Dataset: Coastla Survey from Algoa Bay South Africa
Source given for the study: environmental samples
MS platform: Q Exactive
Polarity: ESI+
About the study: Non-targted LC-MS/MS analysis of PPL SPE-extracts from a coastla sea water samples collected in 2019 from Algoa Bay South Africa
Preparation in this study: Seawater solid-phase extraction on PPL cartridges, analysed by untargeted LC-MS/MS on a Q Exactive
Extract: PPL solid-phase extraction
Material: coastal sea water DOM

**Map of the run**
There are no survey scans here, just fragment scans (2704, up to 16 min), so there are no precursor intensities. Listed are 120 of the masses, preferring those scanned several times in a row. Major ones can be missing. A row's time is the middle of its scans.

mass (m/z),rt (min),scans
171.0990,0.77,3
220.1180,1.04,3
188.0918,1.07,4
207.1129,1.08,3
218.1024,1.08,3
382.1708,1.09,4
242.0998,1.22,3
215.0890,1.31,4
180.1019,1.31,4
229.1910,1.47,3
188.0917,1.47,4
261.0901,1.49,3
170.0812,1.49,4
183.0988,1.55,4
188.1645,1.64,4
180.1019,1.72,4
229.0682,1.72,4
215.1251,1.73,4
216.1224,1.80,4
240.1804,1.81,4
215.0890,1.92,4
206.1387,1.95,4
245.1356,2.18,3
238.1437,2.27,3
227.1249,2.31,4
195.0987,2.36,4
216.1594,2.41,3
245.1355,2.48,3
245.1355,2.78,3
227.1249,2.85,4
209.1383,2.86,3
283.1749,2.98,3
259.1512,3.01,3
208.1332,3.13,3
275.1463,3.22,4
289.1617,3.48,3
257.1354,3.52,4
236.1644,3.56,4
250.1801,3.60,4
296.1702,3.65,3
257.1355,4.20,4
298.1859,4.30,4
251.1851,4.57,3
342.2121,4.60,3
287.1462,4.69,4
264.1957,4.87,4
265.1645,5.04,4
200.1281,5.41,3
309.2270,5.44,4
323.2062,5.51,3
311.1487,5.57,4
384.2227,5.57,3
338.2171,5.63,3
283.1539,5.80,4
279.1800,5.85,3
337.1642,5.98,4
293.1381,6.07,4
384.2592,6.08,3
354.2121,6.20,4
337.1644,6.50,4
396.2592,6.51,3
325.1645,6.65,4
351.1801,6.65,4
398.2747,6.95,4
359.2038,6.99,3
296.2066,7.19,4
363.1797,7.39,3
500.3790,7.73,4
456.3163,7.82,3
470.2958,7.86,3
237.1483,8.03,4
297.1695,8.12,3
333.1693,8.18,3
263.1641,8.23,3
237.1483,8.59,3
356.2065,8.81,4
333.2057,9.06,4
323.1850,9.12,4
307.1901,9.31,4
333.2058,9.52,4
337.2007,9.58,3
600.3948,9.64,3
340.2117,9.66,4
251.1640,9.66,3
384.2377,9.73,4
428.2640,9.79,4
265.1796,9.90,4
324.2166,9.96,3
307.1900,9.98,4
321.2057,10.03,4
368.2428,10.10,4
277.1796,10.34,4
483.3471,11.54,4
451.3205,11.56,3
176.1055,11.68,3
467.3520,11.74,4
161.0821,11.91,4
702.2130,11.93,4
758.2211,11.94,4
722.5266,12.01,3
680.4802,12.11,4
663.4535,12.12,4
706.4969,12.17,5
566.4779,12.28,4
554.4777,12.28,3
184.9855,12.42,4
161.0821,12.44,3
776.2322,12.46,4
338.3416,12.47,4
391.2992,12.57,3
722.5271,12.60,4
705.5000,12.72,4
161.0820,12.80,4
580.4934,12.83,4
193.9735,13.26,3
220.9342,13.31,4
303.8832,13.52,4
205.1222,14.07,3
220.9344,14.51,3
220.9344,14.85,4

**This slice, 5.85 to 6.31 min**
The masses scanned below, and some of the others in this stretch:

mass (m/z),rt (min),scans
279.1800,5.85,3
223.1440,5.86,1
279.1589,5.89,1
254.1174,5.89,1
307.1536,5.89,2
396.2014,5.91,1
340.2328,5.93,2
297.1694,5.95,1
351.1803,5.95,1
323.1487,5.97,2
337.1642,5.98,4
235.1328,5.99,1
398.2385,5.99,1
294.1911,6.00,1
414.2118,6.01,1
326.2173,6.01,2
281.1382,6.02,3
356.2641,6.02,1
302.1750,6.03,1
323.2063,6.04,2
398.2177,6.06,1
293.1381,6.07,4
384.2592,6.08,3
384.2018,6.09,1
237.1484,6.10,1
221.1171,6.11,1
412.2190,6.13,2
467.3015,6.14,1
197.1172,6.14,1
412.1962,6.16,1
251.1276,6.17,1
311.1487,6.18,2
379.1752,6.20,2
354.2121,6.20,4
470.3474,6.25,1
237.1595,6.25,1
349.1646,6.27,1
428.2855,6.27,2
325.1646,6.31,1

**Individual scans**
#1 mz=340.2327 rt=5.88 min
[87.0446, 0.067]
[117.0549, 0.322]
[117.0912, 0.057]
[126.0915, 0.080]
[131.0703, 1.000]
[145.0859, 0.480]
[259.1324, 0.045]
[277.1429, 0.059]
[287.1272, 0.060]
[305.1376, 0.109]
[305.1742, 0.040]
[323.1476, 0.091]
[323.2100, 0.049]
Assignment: Likely formula C15H30O7 ([M+NH4]+, ion C15H34NO7+). (p = 0.86).
Assigned peaks: m/z 87.0446 C4H7O2+; m/z 117.0549 C5H9O3+; m/z 117.0912 C6H13O2+; m/z 131.0703 C6H11O3+; m/z 145.0859 C7H13O3+

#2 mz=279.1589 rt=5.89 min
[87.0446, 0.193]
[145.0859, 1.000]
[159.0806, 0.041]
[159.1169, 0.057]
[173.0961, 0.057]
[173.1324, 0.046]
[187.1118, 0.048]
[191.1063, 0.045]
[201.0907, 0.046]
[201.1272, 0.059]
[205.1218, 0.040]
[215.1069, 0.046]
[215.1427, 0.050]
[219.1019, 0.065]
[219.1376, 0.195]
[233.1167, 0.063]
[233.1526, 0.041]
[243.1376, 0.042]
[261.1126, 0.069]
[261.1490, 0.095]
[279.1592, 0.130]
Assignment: The ion is C16H23O4+. (p = 1.00).
Assigned peaks: m/z 87.0446 C4H7O2+; m/z 145.0859 C7H13O3+; m/z 159.0806 C11H11O+; m/z 159.1169 C12H15+; m/z 173.0961 C12H13O+; m/z 173.1324 C13H17+; m/z 187.1118 C13H15O+; m/z 191.1063 C12H15O2+; m/z 201.0907 C13H13O2+; m/z 201.1272 C14H17O+; m/z 205.1218 C13H17O2+; m/z 215.1069 C14H15O2+; m/z 215.1427 C15H19O+; m/z 219.1019 C13H15O3+; m/z 219.1376 C14H19O2+; m/z 233.1167 C14H17O3+; m/z 243.1376 C16H19O2+; m/z 261.1490 C16H21O3+; m/z 279.1592 C16H23O4+ (precursor)

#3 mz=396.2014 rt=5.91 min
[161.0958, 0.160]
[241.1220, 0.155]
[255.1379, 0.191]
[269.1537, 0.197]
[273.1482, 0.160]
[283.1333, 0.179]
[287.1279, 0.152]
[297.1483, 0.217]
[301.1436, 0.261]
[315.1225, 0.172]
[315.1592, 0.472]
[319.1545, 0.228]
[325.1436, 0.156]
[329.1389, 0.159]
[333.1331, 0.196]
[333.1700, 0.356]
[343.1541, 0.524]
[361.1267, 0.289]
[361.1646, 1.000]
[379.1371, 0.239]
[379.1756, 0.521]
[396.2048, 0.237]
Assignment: Likely formula C20H26O7 ([M+NH4]+, ion C20H30NO7+). (p = 0.95).
Assigned peaks: m/z 161.0958 C11H13O+; m/z 255.1379 C17H19O2+; m/z 269.1537 C18H21O2+; m/z 273.1482 C17H21O3+; m/z 283.1333 C18H19O3+; m/z 287.1279 C17H19O4+; m/z 297.1483 C19H21O3+; m/z 301.1436 C18H21O4+; m/z 315.1225 C18H19O5+; m/z 315.1592 C19H23O4+; m/z 319.1545 C18H23O5+; m/z 325.1436 C20H21O4+; m/z 329.1389 C19H21O5+; m/z 333.1331 C18H21O6+; m/z 333.1700 C19H25O5+; m/z 343.1541 C20H23O5+; m/z 361.1646 C20H25O6+; m/z 379.1756 C20H27O7+; m/z 396.2048 C20H30NO7+ (precursor)

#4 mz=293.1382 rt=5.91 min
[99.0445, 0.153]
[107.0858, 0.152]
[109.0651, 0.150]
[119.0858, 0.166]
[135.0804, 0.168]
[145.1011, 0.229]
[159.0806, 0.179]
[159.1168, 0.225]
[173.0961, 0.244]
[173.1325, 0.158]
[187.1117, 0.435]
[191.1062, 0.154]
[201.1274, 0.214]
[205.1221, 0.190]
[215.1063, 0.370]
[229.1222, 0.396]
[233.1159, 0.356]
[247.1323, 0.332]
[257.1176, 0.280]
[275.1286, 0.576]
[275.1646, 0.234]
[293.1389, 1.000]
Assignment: The ion is C16H21O5+. (p = 1.00).
Assigned peaks: m/z 99.0445 C5H7O2+; m/z 107.0858 C8H11+; m/z 109.0651 C7H9O+; m/z 119.0858 C9H11+; m/z 145.1011 C11H13+; m/z 159.0806 C11H11O+; m/z 159.1168 C12H15+; m/z 173.0961 C12H13O+; m/z 173.1325 C13H17+; m/z 187.1117 C13H15O+; m/z 191.1062 C12H15O2+; m/z 201.1274 C14H17O+; m/z 205.1221 C13H17O2+; m/z 215.1063 C14H15O2+; m/z 229.1222 C15H17O2+; m/z 247.1323 C15H19O3+; m/z 257.1176 C16H17O3+; m/z 275.1286 C16H19O4+; m/z 293.1389 C16H21O5+ (precursor)

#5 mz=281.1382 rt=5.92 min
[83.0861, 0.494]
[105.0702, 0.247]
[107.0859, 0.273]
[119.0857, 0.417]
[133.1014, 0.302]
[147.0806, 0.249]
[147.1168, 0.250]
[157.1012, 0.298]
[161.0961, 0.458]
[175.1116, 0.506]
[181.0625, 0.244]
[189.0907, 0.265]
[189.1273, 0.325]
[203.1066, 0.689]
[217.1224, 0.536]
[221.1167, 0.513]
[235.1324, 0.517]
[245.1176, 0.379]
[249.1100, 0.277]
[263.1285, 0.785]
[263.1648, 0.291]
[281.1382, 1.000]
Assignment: Likely formula C15H20O5 ([M+H]+, ion C15H21O5+). (p = 0.83).
Assigned peaks: m/z 83.0861 C6H11+; m/z 105.0702 C8H9+; m/z 107.0859 C8H11+; m/z 119.0857 C9H11+; m/z 147.0806 C10H11O+; m/z 147.1168 C11H15+; m/z 157.1012 C12H13+; m/z 161.0961 C11H13O+; m/z 175.1116 C12H15O+; m/z 189.0907 C12H13O2+; m/z 189.1273 C13H17O+; m/z 203.1066 C13H15O2+; m/z 217.1224 C14H17O2+; m/z 221.1167 C13H17O3+; m/z 235.1324 C14H19O3+; m/z 245.1176 C15H17O3+; m/z 263.1285 C15H19O4+; m/z 281.1382 C15H21O5+ (precursor)

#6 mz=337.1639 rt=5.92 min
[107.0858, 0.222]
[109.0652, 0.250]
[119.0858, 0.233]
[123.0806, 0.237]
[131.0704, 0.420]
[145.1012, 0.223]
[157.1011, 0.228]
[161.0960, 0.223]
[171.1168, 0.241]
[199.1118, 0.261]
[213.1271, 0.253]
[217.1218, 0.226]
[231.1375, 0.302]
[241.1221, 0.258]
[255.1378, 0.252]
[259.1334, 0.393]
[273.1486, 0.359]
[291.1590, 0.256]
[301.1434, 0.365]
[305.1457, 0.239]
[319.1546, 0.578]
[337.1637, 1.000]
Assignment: Likely formula C18H24O6 ([M+H]+, ion C18H25O6+). (p = 0.82).
Assigned peaks: m/z 107.0858 C8H11+; m/z 109.0652 C7H9O+; m/z 119.0858 C9H11+; m/z 123.0806 C8H11O+; m/z 131.0704 C6H11O3+; m/z 145.1012 C11H13+; m/z 157.1011 C12H13+; m/z 161.0960 C11H13O+; m/z 171.1168 C13H15+; m/z 199.1118 C14H15O+; m/z 213.1271 C15H17O+; m/z 217.1218 C14H17O2+; m/z 231.1375 C15H19O2+; m/z 241.1221 C16H17O2+; m/z 255.1378 C17H19O2+; m/z 259.1334 C16H19O3+; m/z 273.1486 C17H21O3+; m/z 291.1590 C17H23O4+; m/z 301.1434 C18H21O4+; m/z 319.1546 C18H23O5+; m/z 337.1637 C18H25O6+ (precursor)

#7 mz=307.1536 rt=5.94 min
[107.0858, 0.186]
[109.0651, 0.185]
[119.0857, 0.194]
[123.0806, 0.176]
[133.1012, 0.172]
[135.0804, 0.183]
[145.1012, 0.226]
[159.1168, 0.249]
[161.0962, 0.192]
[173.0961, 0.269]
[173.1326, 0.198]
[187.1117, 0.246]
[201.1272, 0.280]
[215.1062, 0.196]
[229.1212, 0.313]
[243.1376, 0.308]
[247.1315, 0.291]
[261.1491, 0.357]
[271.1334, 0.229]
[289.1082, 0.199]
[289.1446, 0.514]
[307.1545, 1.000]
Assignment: The ion is C17H23O5+. (p = 1.00).
Assigned peaks: m/z 107.0858 C8H11+; m/z 109.0651 C7H9O+; m/z 119.0857 C9H11+; m/z 123.0806 C8H11O+; m/z 145.1012 C11H13+; m/z 159.1168 C12H15+; m/z 161.0962 C11H13O+; m/z 173.0961 C12H13O+; m/z 173.1326 C13H17+; m/z 187.1117 C13H15O+; m/z 201.1272 C14H17O+; m/z 215.1062 C14H15O2+; m/z 243.1376 C16H19O2+; m/z 261.1491 C16H21O3+; m/z 271.1334 C17H19O3+; m/z 307.1545 C17H23O5+ (precursor)

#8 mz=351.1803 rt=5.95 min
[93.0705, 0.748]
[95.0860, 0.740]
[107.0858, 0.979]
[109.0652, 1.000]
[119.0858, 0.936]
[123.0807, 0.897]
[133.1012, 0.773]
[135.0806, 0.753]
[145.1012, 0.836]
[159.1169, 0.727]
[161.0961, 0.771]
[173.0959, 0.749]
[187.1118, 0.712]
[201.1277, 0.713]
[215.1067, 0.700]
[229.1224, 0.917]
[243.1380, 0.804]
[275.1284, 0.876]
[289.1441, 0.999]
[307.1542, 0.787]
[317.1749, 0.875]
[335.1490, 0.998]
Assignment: Ion formula probably C19H27O6+. (p = 0.84).
Assigned peaks: m/z 93.0705 C7H9+; m/z 95.0860 C7H11+; m/z 107.0858 C8H11+; m/z 109.0652 C7H9O+; m/z 119.0858 C9H11+; m/z 123.0807 C8H11O+; m/z 145.1012 C11H13+; m/z 159.1169 C12H15+; m/z 161.0961 C11H13O+; m/z 173.0959 C12H13O+; m/z 187.1118 C13H15O+; m/z 201.1277 C14H17O+; m/z 215.1067 C14H15O2+; m/z 229.1224 C15H17O2+; m/z 243.1380 C16H19O2+; m/z 275.1284 C16H19O4+; m/z 289.1441 C17H21O4+; m/z 307.1542 C17H23O5+; m/z 335.1490 C18H23O6+

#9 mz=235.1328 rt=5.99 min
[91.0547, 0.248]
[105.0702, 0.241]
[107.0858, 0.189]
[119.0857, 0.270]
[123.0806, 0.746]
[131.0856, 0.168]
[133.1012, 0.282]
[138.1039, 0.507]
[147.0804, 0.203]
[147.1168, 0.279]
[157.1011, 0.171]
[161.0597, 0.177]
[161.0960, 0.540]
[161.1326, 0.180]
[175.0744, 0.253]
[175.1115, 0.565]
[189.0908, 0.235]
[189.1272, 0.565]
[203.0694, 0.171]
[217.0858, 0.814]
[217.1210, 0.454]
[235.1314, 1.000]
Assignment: Precursor loses CH2O2 to 189.1272, C2H6O to 189.0908, C2H4O2 to 175.1115, C2H2O3 to 161.1326. Fragments with one fitting formula: 161.1326 C12H17+, 157.1011 C12H13+, 147.1168 C11H15+, 131.0856 C10H11+, 123.0806 C8H11O+, 119.0857 C9H11+, 107.0858 C8H11+, 105.0702 C8H9+, 91.0547 C7H7+. Possible markers: 91.0547 (benzyl or tropylium). No formula scored well. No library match.

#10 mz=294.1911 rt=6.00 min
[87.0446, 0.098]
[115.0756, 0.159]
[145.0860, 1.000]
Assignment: Fragments with one fitting formula: 145.0860 C7H13O3+, 115.0756 C6H11O2+. Formula candidates: C13H28NO6+ 0.47. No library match.

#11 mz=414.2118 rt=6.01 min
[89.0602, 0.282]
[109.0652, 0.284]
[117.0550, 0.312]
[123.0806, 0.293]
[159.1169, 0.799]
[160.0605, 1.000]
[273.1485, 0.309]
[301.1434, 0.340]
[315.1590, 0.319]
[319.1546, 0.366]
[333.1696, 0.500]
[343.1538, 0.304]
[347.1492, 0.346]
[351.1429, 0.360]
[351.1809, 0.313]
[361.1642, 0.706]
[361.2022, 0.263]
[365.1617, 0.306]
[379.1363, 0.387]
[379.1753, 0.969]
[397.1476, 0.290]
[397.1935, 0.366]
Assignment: Ion formula probably C20H32NO8+. (p = 0.84).
Assigned peaks: m/z 89.0602 C4H9O2+; m/z 109.0652 C7H9O+; m/z 117.0550 C5H9O3+; m/z 123.0806 C8H11O+; m/z 159.1169 C12H15+; m/z 160.0605 C6H10NO4+; m/z 273.1485 C17H21O3+; m/z 301.1434 C18H21O4+; m/z 315.1590 C19H23O4+; m/z 319.1546 C18H23O5+; m/z 333.1696 C19H25O5+; m/z 343.1538 C20H23O5+; m/z 347.1492 C19H23O6+; m/z 351.1429 C18H23O7+; m/z 351.1809 C19H27O6+; m/z 361.1642 C20H25O6+; m/z 379.1753 C20H27O7+

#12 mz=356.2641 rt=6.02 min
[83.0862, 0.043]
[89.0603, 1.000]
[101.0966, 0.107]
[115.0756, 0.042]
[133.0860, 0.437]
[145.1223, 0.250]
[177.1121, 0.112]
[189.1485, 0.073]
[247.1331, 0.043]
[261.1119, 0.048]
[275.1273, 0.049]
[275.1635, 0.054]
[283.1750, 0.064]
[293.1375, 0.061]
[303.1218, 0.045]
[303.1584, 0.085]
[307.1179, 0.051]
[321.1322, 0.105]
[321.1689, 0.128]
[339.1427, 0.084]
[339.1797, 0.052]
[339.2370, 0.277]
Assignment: Tentatively CCCCOCCOCCOCCOCCOCCOCCO or a related isomer (C16H34O7, [M+NH4]+). (p = 0.51). Class: Organooxygen compounds.
Assigned peaks: m/z 83.0862 C6H11+; m/z 89.0603 C4H9O2+; m/z 101.0966 C6H13O+; m/z 115.0756 C6H11O2+; m/z 145.1223 C8H17O2+; m/z 177.1121 C8H17O4+; m/z 189.1485 C10H21O3+; m/z 283.1750 C12H27O7+; m/z 339.2370 C16H35O7+
Structure candidates for C16H34O7 [M+NH4]+, most likely first: CCCCOCCOCCOCCOCCOCCOCCO (0.35); CC(C)COCCOCCOCCOCCOCCOCCO (0.03); none of these (0.62)

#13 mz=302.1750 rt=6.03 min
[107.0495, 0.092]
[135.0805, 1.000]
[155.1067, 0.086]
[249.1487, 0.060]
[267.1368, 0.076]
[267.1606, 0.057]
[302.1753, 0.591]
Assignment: Likely formula C18H20O3 ([M+NH4]+, ion C18H24NO3+). (p = 0.86). Class: Benzene and substituted derivatives.
Assigned peaks: m/z 107.0495 C7H7O+; m/z 155.1067 C9H15O2+; m/z 249.1487 C15H21O3+; m/z 302.1753 C18H24NO3+ (precursor)

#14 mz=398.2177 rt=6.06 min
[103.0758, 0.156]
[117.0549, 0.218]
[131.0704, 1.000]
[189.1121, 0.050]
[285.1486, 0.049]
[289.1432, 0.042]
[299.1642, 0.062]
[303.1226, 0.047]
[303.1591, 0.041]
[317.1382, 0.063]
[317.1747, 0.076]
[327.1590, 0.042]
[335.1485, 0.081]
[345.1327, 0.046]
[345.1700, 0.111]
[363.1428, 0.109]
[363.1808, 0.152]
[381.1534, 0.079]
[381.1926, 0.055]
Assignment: Likely formula C20H28O7 ([M+NH4]+, ion C20H32NO7+). (p = 0.94).
Assigned peaks: m/z 103.0758 C5H11O2+; m/z 117.0549 C5H9O3+; m/z 131.0704 C6H11O3+; m/z 189.1121 C9H17O4+; m/z 285.1486 C18H21O3+; m/z 289.1432 C17H21O4+; m/z 299.1642 C19H23O3+; m/z 303.1226 C17H19O5+; m/z 303.1591 C18H23O4+; m/z 317.1382 C18H21O5+; m/z 317.1747 C19H25O4+; m/z 327.1590 C20H23O4+; m/z 335.1485 C18H23O6+; m/z 345.1700 C20H25O5+; m/z 363.1808 C20H27O6+

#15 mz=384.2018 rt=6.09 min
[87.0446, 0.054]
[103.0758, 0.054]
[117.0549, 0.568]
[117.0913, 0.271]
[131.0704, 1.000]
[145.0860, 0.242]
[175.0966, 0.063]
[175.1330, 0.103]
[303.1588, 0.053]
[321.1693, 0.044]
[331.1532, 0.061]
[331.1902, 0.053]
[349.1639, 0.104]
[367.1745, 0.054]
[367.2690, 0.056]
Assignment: Likely formula C19H26O7 ([M+NH4]+, ion C19H30NO7+). (p = 0.98).
Assigned peaks: m/z 87.0446 C4H7O2+; m/z 103.0758 C5H11O2+; m/z 117.0549 C5H9O3+; m/z 117.0913 C6H13O2+; m/z 131.0704 C6H11O3+; m/z 145.0860 C7H13O3+; m/z 175.0966 C8H15O4+; m/z 175.1330 C9H19O3+; m/z 303.1588 C18H23O4+; m/z 321.1693 C18H25O5+; m/z 331.1532 C19H23O5+; m/z 349.1639 C19H25O6+; m/z 367.1745 C19H27O7+

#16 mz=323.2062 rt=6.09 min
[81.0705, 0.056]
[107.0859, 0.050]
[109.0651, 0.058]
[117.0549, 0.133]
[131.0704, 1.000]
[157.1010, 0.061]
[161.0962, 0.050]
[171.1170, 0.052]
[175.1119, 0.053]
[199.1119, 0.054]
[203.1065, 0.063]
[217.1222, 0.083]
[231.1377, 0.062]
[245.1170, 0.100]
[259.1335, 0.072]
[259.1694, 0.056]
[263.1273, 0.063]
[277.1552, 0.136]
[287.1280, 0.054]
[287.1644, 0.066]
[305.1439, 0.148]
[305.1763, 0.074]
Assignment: Ion formula probably C15H31O7+. (p = 0.59).
Assigned peaks: m/z 81.0705 C6H9+; m/z 107.0859 C8H11+; m/z 109.0651 C7H9O+; m/z 117.0549 C5H9O3+; m/z 131.0704 C6H11O3+; m/z 157.1010 C12H13+; m/z 161.0962 C11H13O+; m/z 171.1170 C13H15+; m/z 175.1119 C12H15O+

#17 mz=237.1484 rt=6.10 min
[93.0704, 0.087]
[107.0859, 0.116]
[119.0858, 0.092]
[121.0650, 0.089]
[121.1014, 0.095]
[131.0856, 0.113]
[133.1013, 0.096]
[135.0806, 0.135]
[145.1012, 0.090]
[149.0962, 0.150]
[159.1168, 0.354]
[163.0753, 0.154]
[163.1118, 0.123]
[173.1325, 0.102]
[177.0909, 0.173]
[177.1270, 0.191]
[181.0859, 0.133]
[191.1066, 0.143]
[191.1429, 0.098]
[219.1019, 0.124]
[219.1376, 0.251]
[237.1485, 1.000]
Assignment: Likely formula C14H20O3 ([M+H]+, ion C14H21O3+). (p = 0.88).
Assigned peaks: m/z 93.0704 C7H9+; m/z 107.0859 C8H11+; m/z 119.0858 C9H11+; m/z 121.0650 C8H9O+; m/z 131.0856 C10H11+; m/z 145.1012 C11H13+; m/z 149.0962 C10H13O+; m/z 159.1168 C12H15+; m/z 163.0753 C10H11O2+; m/z 163.1118 C11H15O+; m/z 173.1325 C13H17+; m/z 177.0909 C11H13O2+; m/z 177.1270 C12H17O+; m/z 181.0859 C10H13O3+; m/z 191.1066 C12H15O2+; m/z 191.1429 C13H19O+; m/z 219.1376 C14H19O2+; m/z 237.1485 C14H21O3+ (precursor)

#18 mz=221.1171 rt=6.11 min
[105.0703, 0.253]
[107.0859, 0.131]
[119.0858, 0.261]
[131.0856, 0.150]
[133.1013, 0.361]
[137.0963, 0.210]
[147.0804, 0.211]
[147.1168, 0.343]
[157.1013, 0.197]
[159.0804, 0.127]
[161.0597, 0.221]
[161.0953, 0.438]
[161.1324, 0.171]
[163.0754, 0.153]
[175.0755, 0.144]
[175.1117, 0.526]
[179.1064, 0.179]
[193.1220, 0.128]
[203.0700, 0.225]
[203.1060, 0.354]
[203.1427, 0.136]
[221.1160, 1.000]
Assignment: The ion is C13H17O3+. (p = 1.00).
Assigned peaks: m/z 105.0703 C8H9+; m/z 107.0859 C8H11+; m/z 119.0858 C9H11+; m/z 131.0856 C10H11+; m/z 137.0963 C9H13O+; m/z 147.0804 C10H11O+; m/z 147.1168 C11H15+; m/z 157.1013 C12H13+; m/z 159.0804 C11H11O+; m/z 161.0597 C10H9O2+; m/z 161.0953 C11H13O+; m/z 163.0754 C10H11O2+; m/z 175.0755 C11H11O2+; m/z 175.1117 C12H15O+; m/z 179.1064 C11H15O2+; m/z 193.1220 C12H17O2+; m/z 203.1060 C13H15O2+; m/z 221.1160 C13H17O3+ (precursor)

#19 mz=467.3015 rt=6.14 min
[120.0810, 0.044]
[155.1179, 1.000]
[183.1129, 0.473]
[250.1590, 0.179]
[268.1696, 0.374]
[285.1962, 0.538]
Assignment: Tentatively CC(C)C(C(=O)NC(Cc1ccccc1)CC(O)C(N)Cc1ccccc1)N1CCCNC1=O (C27H38N4O3, [M+H]+). (p = 0.56).
Assigned peaks: m/z 120.0810 C8H10N+; m/z 155.1179 C8H15N2O+; m/z 183.1129 C9H15N2O2+; m/z 250.1590 C18H20N+; m/z 268.1696 C18H22NO+; m/z 285.1962 C18H25N2O+
Structure candidates for C27H38N4O3 [M+H]+, most likely first: CC(C)C(C(=O)NC(Cc1ccccc1)CC(O)C(N)Cc1ccccc1)N1CCCNC1=O (0.56); none of these (0.44)

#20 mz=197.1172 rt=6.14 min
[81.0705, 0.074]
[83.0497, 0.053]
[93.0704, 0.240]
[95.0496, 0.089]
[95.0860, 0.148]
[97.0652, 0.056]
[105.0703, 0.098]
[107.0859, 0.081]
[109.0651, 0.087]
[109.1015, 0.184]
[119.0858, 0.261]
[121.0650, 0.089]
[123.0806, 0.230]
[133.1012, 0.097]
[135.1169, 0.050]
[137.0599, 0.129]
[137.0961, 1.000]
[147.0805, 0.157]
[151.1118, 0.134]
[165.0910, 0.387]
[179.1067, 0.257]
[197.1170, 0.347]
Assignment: The ion is C11H17O3+. (p = 1.00).
Assigned peaks: m/z 81.0705 C6H9+; m/z 83.0497 C5H7O+; m/z 93.0704 C7H9+; m/z 95.0496 C6H7O+; m/z 95.0860 C7H11+; m/z 97.0652 C6H9O+; m/z 105.0703 C8H9+; m/z 107.0859 C8H11+; m/z 109.0651 C7H9O+; m/z 109.1015 C8H13+; m/z 119.0858 C9H11+; m/z 121.0650 C8H9O+; m/z 123.0806 C8H11O+; m/z 135.1169 C10H15+; m/z 137.0599 C8H9O2+; m/z 137.0961 C9H13O+; m/z 147.0805 C10H11O+; m/z 151.1118 C10H15O+; m/z 165.0910 C10H13O2+; m/z 179.1067 C11H15O2+; m/z 197.1170 C11H17O3+ (precursor)

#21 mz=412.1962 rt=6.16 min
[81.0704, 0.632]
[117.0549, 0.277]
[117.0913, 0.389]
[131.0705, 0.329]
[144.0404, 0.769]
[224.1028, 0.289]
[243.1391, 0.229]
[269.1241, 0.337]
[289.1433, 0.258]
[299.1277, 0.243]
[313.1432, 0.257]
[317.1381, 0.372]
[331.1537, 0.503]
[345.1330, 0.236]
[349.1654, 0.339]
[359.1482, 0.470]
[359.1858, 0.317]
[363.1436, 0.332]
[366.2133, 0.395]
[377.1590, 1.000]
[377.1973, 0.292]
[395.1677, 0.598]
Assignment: Likely formula C20H26O8 ([M+NH4]+, ion C20H30NO8+). A better scan would help confirm this. (p = 0.92).
Assigned peaks: m/z 81.0704 C6H9+; m/z 117.0549 C5H9O3+; m/z 117.0913 C6H13O2+; m/z 131.0705 C6H11O3+; m/z 269.1241 C10H21O8+; m/z 289.1433 C17H21O4+; m/z 299.1277 C18H19O4+; m/z 313.1432 C19H21O4+; m/z 317.1381 C18H21O5+; m/z 331.1537 C19H23O5+; m/z 345.1330 C19H21O6+; m/z 349.1654 C19H25O6+; m/z 359.1482 C20H23O6+; m/z 363.1436 C19H23O7+; m/z 377.1590 C20H25O7+

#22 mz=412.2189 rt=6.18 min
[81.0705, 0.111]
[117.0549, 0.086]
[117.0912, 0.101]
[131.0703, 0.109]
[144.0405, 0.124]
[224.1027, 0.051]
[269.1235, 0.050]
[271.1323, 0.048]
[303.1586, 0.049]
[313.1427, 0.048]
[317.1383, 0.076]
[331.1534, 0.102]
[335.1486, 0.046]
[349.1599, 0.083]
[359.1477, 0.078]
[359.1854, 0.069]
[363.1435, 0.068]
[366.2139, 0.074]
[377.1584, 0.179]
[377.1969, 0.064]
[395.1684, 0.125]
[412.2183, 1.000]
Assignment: Precursor loses CH2O2 to 366.2139. Fragments with one fitting formula: 131.0703 C6H11O3+, 117.0912 C6H13O2+, 117.0549 C5H9O3+. No formula scored well. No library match.

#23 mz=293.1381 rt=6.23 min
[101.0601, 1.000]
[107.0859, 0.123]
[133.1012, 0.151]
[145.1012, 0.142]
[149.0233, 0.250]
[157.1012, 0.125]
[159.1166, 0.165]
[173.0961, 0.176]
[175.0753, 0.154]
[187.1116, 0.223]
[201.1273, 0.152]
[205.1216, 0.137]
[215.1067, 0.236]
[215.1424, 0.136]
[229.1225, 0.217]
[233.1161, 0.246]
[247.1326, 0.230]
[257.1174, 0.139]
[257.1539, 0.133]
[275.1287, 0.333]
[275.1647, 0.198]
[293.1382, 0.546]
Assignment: The ion is C16H21O5+. (p = 0.99).
Assigned peaks: m/z 101.0601 C5H9O2+; m/z 107.0859 C8H11+; m/z 145.1012 C11H13+; m/z 149.0233 C8H5O3+; m/z 157.1012 C12H13+; m/z 159.1166 C12H15+; m/z 173.0961 C12H13O+; m/z 175.0753 C11H11O2+; m/z 187.1116 C13H15O+; m/z 201.1273 C14H17O+; m/z 205.1216 C13H17O2+; m/z 215.1067 C14H15O2+; m/z 215.1424 C15H19O+; m/z 229.1225 C15H17O2+; m/z 247.1326 C15H19O3+; m/z 257.1174 C16H17O3+; m/z 275.1287 C16H19O4+; m/z 293.1382 C16H21O5+ (precursor)

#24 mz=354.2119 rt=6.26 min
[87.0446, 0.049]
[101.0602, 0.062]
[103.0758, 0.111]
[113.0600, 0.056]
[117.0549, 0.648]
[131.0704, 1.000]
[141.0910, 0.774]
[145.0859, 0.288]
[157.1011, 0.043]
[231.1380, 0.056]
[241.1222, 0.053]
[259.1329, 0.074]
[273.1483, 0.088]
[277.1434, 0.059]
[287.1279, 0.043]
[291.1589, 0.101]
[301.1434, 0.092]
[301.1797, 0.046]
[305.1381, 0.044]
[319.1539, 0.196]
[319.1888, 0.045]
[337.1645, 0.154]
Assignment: Ion formula probably C15H32NO8+. (p = 0.64).
Assigned peaks: m/z 87.0446 C4H7O2+; m/z 101.0602 C5H9O2+; m/z 103.0758 C5H11O2+; m/z 113.0600 C6H9O2+; m/z 117.0549 C5H9O3+; m/z 131.0704 C6H11O3+; m/z 141.0910 C8H13O2+; m/z 145.0859 C7H13O3+; m/z 157.1011 C12H13+

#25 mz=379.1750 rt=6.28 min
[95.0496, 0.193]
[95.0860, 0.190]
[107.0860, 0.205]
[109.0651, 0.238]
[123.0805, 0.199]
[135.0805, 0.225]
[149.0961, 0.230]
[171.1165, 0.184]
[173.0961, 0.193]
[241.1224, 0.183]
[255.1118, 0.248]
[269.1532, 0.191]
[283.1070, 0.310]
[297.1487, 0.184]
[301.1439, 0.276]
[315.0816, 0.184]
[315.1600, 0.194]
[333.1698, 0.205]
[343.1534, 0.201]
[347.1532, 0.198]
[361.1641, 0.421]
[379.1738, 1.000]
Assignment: Likely formula C20H26O7 ([M+H]+, ion C20H27O7+). (p = 0.93).
Assigned peaks: m/z 95.0496 C6H7O+; m/z 95.0860 C7H11+; m/z 107.0860 C8H11+; m/z 109.0651 C7H9O+; m/z 123.0805 C8H11O+; m/z 149.0961 C10H13O+; m/z 171.1165 C13H15+; m/z 173.0961 C12H13O+; m/z 241.1224 C16H17O2+; m/z 269.1532 C18H21O2+; m/z 297.1487 C19H21O3+; m/z 301.1439 C18H21O4+; m/z 315.1600 C19H23O4+; m/z 333.1698 C19H25O5+; m/z 343.1534 C20H23O5+; m/z 361.1641 C20H25O6+; m/z 379.1738 C20H27O7+ (precursor)

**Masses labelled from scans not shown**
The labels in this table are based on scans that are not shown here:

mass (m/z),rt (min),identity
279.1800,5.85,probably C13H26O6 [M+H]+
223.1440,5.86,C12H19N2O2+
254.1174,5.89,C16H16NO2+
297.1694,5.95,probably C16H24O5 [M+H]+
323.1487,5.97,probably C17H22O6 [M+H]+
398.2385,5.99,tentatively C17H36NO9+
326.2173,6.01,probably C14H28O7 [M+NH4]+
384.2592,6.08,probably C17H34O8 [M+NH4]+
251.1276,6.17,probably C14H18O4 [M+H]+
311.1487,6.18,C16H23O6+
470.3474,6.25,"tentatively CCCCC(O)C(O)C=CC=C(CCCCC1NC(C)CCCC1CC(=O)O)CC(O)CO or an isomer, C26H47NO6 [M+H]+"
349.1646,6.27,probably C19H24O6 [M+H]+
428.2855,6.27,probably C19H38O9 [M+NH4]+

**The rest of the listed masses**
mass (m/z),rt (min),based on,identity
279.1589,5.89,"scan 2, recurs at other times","C16H23O4+ (perhaps background, or a peak's tail)"
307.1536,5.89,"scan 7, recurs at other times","C17H23O5+ (perhaps background, or a peak's tail)"
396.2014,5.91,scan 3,probably C20H26O7 [M+NH4]+
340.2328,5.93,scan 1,probably C15H30O7 [M+NH4]+
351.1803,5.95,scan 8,tentatively C19H27O6+
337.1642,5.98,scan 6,probably C18H24O6 [M+H]+
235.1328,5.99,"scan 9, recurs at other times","unknown (perhaps background, or a peak's tail)"
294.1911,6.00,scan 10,unknown
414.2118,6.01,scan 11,tentatively C20H32NO8+
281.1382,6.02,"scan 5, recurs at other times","probably C15H20O5 [M+H]+ (perhaps background, or a peak's tail)"
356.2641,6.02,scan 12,"tentatively CCCCOCCOCCOCCOCCOCCOCCO or an isomer, C16H34O7 [M+NH4]+, usually a lab contaminant"
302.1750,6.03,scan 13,probably C18H20O3 [M+NH4]+
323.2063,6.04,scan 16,tentatively C15H31O7+
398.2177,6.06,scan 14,probably C20H28O7 [M+NH4]+
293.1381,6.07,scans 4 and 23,C16H21O5+
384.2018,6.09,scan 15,probably C19H26O7 [M+NH4]+
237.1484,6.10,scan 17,probably C14H20O3 [M+H]+
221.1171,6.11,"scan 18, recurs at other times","C13H17O3+ (perhaps background, or a peak's tail)"
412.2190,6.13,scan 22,unknown
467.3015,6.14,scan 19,"tentatively CC(C)C(C(=O)NC(Cc1ccccc1)CC(O)C(N)Cc1ccccc1)N1CCCNC1=O, C27H38N4O3 [M+H]+"
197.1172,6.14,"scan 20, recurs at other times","C11H17O3+ (perhaps background, or a peak's tail)"
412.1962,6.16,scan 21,probably C20H26O8 [M+NH4]+
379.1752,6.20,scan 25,probably C20H26O7 [M+H]+
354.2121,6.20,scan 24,tentatively C15H32NO8+
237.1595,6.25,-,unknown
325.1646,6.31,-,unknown